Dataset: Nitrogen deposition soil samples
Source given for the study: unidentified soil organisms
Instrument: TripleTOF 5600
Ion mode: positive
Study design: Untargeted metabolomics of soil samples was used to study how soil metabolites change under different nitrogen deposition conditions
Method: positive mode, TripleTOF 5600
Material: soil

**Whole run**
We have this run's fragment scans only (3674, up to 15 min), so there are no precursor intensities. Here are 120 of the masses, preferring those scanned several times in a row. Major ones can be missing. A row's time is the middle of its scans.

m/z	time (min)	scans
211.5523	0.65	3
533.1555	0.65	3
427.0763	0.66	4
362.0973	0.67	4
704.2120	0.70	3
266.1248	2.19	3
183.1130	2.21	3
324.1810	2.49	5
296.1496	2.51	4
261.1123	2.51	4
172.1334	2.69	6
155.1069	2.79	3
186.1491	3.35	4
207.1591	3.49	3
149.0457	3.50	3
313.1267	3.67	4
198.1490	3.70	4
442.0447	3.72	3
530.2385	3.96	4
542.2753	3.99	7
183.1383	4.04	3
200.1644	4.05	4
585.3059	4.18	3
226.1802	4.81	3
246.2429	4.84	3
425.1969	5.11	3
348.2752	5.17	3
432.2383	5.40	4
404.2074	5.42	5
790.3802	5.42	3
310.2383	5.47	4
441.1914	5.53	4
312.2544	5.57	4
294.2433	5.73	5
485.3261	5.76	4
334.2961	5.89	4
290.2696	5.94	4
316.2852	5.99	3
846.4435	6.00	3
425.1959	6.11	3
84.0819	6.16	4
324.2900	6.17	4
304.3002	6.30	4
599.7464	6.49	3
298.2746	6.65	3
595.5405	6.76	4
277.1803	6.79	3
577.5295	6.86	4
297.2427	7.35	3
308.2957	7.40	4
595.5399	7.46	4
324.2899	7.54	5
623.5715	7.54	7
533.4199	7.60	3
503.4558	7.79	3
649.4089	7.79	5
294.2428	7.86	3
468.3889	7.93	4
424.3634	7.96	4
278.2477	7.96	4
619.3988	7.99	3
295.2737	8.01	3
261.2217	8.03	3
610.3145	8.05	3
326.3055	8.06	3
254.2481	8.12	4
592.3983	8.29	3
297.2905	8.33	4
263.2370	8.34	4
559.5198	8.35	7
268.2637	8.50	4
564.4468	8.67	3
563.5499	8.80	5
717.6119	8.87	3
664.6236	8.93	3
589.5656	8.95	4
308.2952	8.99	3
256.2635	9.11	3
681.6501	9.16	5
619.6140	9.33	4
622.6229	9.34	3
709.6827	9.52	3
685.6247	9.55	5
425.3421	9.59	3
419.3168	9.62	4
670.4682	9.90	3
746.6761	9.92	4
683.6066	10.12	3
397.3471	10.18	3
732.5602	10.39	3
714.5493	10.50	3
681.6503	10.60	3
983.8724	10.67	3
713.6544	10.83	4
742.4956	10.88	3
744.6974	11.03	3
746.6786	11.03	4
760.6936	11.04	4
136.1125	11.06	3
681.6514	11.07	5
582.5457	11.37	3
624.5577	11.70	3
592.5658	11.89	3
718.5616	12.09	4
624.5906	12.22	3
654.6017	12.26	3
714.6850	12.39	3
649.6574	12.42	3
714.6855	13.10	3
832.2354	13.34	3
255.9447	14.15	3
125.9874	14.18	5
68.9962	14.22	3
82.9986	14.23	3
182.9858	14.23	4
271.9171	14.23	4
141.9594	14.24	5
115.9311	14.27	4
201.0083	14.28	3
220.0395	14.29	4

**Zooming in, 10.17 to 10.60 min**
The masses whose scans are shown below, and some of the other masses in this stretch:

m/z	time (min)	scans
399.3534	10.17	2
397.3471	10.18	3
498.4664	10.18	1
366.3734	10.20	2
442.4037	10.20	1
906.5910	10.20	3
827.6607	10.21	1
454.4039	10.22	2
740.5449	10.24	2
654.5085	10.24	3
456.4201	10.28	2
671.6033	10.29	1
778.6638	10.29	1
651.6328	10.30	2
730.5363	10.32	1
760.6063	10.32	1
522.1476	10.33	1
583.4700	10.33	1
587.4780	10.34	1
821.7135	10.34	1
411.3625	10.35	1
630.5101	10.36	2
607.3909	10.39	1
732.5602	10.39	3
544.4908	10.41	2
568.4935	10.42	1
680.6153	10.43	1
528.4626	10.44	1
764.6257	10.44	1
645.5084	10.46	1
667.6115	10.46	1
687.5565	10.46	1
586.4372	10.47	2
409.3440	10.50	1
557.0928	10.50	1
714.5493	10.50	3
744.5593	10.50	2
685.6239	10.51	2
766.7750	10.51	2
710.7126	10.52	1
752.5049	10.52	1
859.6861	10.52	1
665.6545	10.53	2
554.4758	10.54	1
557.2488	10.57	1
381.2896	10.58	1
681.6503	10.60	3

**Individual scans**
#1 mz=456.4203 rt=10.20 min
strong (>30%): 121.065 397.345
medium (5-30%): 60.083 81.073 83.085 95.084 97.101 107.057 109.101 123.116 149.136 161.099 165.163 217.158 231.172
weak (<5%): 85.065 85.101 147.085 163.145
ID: Ion formula C31H54NO+; adduct and structure open. Confidence 0.97.
Peak assignments:
397.345: C28H45O+
217.158: C15H21O+
165.163: C12H21+
123.116: C9H15+
121.065: C8H9O+
109.101: C8H13+
97.101: C7H13+
95.084: C7H11+
85.101: C6H13+
85.065: C5H9O+
83.085: C6H11+

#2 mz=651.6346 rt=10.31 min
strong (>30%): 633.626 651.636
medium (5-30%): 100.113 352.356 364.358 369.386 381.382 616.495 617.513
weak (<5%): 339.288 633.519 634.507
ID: C41H83N2O3+; most likely C41H82N2O3 as [M+H]+. No structure assigned. Confidence 0.92. Likely class: Fatty Acyls.
Peak assignments:
651.636: precursor
633.626: C41H81N2O2+
381.382: C24H49N2O+
369.386: C23H49N2O+
364.358: C24H46NO+
352.356: C23H46NO+
339.288: C21H39O3+
100.113: C6H14N+

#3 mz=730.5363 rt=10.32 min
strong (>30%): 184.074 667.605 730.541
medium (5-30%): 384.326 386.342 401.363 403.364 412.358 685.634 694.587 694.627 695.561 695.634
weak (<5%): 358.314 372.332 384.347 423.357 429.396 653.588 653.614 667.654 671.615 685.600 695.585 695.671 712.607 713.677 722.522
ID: PC 32:2, C40H76NO8P, [M+H]+; phosphatidylcholine by its class-specific fragments.
Peak assignments:
730.541: precursor
429.396: C26H53O4+
423.357: C23H52O4P+
401.363: C24H49O4+
386.342: C26H44NO+
384.347: C23H46NO3+
384.326: C26H42NO+
358.314: C24H40NO+
184.074: C5H15NO4P+

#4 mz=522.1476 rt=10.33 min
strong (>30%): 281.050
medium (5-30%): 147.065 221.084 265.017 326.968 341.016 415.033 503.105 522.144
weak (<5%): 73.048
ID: Likely siloxane background ion. Confidence 0.95.

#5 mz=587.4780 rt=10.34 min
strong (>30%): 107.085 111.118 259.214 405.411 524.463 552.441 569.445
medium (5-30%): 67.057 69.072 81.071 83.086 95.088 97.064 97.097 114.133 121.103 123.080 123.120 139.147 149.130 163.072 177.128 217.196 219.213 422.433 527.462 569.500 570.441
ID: Candidate ion formulas, none certain: C36H63N2O4+ 0.14. Losses from the precursor: H2O + NH3 to 552.441. By mass alone: 139.147 C10H19+, 121.103 C9H13+, 111.118 C8H15+, 83.086 C6H11+, 81.071 C6H9+, 69.072 C5H9+.

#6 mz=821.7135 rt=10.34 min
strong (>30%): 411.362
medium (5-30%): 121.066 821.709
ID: Best ion formula, uncertain: C58H93O2+. Confidence 0.76.
Peak assignments:
821.709: precursor
411.362: C29H47O+
121.066: C8H9O+

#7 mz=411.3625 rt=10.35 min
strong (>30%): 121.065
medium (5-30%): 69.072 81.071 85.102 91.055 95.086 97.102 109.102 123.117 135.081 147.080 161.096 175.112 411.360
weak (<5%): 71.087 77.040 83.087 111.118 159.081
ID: Ion formula C29H47O+; adduct and structure open. Confidence 1.00.
Peak assignments:
411.360: precursor
175.112: C12H15O+
161.096: C11H13O+
159.081: C11H11O+
147.080: C10H11O+
135.081: C9H11O+
123.117: C9H15+
121.065: C8H9O+
111.118: C8H15+
109.102: C8H13+
97.102: C7H13+
95.086: C7H11+
91.055: C7H7+
85.102: C6H13+
83.087: C6H11+
81.071: C6H9+
77.040: C6H5+
71.087: C5H11+
Possible structures for C29H46O [M+H]+ (probability):
stigmast-1,4-dien-3-one, CCC(CCC(C)C1CCC2C3CCC4=CC(=O)C=CC4(C)C3CCC12C)C(C)C 0.40
5DFB5B8A-B23B-476A-A16D-E3081D5A7195, CCC(CCC(C)C1CCC2C3CCC4=CC=CC(=O)C4(C)C3CCC12C)C(C)C 0.04
not listed 0.56

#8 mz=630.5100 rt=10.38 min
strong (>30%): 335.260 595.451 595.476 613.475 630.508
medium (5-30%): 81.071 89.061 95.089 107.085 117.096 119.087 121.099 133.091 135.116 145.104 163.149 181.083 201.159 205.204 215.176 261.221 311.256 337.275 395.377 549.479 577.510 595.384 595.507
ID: Ion formula C39H68NO5+; adduct and structure open. Confidence 0.99. Likely class: Glycerolipids.
Peak assignments:
630.508: precursor
595.476: C39H63O4+
337.275: C21H37O3+
335.260: C21H35O3+
261.221: C18H29O+
163.149: C12H19+
135.116: C10H15+
119.087: C9H11+
107.085: C8H11+
81.071: C6H9+

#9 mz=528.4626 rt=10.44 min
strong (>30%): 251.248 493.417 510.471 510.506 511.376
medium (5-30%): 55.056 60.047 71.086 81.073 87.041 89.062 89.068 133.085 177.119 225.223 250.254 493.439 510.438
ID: By mass alone: 71.086 C5H11+, 55.056 C4H7+.

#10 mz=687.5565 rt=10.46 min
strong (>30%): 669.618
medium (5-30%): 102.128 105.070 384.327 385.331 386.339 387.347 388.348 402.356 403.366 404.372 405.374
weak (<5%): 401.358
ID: By mass alone: 105.070 C8H9+, 102.128 C6H16N+.

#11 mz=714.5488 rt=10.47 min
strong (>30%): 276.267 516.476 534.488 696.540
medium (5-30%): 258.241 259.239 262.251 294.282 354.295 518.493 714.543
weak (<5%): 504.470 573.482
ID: C40H76NO9+; most likely C40H75NO9 as [M+H]+. No structure assigned. Confidence 0.97. Likely class: Sphingolipids.
Peak assignments:
696.540: C40H74NO8+
534.488: C34H64NO3+
518.493: C34H64NO2+
294.282: C19H36NO+
276.267: C19H34N+

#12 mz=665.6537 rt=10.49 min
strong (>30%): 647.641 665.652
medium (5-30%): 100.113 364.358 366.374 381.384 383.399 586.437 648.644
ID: Ion formula C42H85N2O3+; adduct and structure open. Confidence 1.00. Likely class: Fatty Acyls.
Peak assignments:
665.652: precursor
647.641: C42H83N2O2+
383.399: C24H51N2O+
381.384: C24H49N2O+
366.374: C24H48NO+
364.358: C24H46NO+
100.113: C6H14N+

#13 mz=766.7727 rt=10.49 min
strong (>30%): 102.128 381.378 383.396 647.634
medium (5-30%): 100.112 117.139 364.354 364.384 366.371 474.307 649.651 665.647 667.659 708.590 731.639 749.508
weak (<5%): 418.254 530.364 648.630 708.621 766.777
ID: By mass alone: 117.139 C6H17N2+, 102.128 C6H16N+, 100.112 C6H14N+.

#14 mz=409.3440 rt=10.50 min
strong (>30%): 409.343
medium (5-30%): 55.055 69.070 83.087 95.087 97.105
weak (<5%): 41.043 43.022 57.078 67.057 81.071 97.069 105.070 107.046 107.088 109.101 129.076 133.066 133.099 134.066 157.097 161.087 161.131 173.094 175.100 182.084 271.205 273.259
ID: Ion formula C29H45O+; adduct and structure open. Confidence 0.99. Likely class: Steroids and steroid derivatives.
Peak assignments:
409.343: precursor
273.259: C20H33+
271.205: C19H27O+
133.066: C9H9O+
109.101: C8H13+
105.070: C8H9+
95.087: C7H11+
83.087: C6H11+
81.071: C6H9+
69.070: C5H9+
55.055: C4H7+
Possible structures (probability):
CCC(C=CC(C)C1CCC2C3CC(=O)C4=CC=CCC4(C)C3CCC12C)C(C)C as [M+H]+ 0.09
CCC(C=CC(C)C1CCC2C3C(=O)C=C4C=CCCC4(C)C3CCC12C)C(C)C as [M+H]+ 0.06
CCC(C=CC(C)C1CCC2C3C=CC4(OO)CC(O)CCC4(C)C3CCC12C)C(C)C as [M+H-2H2O]+ 0.04
not listed 0.81

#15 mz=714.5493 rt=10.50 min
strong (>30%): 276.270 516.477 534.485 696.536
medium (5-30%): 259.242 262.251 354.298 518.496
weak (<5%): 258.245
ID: C40H76NO9+; most likely C40H75NO9 as [M+H]+. No structure assigned. Confidence 0.97. Likely class: Sphingolipids.
Peak assignments:
696.536: C40H74NO8+
534.485: C34H64NO3+
518.496: C34H64NO2+
516.477: C34H62NO2+
354.298: C21H40NO3+
276.270: C19H34N+
262.251: C18H32N+
259.242: C19H31+
258.245: C15H32NO2+

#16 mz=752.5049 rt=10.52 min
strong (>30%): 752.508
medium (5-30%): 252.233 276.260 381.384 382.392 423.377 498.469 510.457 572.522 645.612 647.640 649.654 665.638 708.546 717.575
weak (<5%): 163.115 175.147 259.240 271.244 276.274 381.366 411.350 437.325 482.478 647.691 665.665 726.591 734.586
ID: Comes out with scan 11, and together they fit one molecule, C40H75NO9, as [M+H]+ there and [M+K]+ here. So this ion is probably C40H75KNO9+.

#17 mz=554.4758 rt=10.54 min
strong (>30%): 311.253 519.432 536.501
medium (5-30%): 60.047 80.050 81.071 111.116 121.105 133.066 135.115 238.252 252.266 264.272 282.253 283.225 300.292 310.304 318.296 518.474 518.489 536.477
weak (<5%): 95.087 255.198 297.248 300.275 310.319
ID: Ion formula C33H64NO5+; adduct and structure open. A better scan would help confirm this.

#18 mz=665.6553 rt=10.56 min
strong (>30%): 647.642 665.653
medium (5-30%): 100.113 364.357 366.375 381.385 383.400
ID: Ion formula C42H85N2O3+; adduct and structure open. Confidence 1.00. Likely class: Fatty Acyls.
Peak assignments:
665.653: precursor
647.642: C42H83N2O2+
383.400: C24H51N2O+
381.385: C24H49N2O+
366.375: C24H48NO+
364.357: C24H46NO+
100.113: C6H14N+

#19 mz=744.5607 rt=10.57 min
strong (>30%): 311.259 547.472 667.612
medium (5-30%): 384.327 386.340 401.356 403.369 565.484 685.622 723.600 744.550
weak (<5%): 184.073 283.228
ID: Fragments are those of a monogalactosyldiacylglycerol. Mass fits MGDG 16:1_16:1, C41H74O10, as [M+NH4]+. Double-bond positions are not determined.
Peak assignments:
565.484: C35H65O5+
547.472: C35H63O4+
384.327: C26H42NO+
311.259: C19H35O3+
283.228: C17H31O3+

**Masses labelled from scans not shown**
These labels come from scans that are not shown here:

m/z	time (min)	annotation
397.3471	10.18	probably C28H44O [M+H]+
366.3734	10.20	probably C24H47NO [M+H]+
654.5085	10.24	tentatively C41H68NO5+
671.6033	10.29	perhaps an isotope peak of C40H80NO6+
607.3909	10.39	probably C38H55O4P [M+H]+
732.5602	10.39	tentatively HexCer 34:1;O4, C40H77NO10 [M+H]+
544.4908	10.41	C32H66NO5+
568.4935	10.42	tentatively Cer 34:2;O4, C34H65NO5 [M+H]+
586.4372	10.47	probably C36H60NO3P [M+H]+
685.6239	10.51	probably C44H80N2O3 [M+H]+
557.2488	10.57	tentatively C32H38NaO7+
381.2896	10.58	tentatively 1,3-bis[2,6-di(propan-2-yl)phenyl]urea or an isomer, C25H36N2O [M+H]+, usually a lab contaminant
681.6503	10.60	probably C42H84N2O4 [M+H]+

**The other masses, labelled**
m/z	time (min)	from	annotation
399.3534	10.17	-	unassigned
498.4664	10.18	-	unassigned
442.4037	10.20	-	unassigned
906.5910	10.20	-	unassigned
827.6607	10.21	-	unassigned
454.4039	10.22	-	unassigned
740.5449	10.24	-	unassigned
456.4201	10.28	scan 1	C31H54NO+
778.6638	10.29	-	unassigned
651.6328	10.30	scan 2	probably C41H82N2O3 [M+H]+
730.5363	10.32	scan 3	PC 32:2, C40H76NO8P [M+H]+
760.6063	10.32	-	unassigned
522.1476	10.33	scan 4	probably a siloxane background ion
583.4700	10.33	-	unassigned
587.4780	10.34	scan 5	unassigned
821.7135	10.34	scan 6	tentatively C58H93O2+
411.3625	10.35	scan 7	C29H47O+
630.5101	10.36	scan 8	C39H68NO5+
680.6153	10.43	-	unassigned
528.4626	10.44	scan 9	unassigned
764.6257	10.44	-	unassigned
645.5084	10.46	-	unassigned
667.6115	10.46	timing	probably [M+H-H2O]+ of the molecule that gives 685.6239 (C44H80N2O3)
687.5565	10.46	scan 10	unassigned
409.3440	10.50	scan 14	C29H45O+
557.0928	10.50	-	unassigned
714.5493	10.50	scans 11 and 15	probably C40H75NO9 [M+H]+
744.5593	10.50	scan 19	MGDG 16:1_16:1, C41H74O10 [M+NH4]+
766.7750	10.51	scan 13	unassigned
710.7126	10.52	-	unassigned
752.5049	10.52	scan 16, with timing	probably [M+K]+ of the molecule that gives 714.5493 (C40H75NO9)
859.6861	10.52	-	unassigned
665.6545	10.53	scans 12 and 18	C42H85N2O3+
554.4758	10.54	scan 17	probably C33H64NO5+

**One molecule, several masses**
- At 10.50 min, 2 masses probably come from one molecule, C40H75NO9: 714.5493 [M+H]+ and 752.5049 [M+K]+.
- At 10.51 min, 2 masses probably come from one molecule, C44H80N2O3: 685.6239 [M+H]+ and 667.6115 [M+H-H2O]+.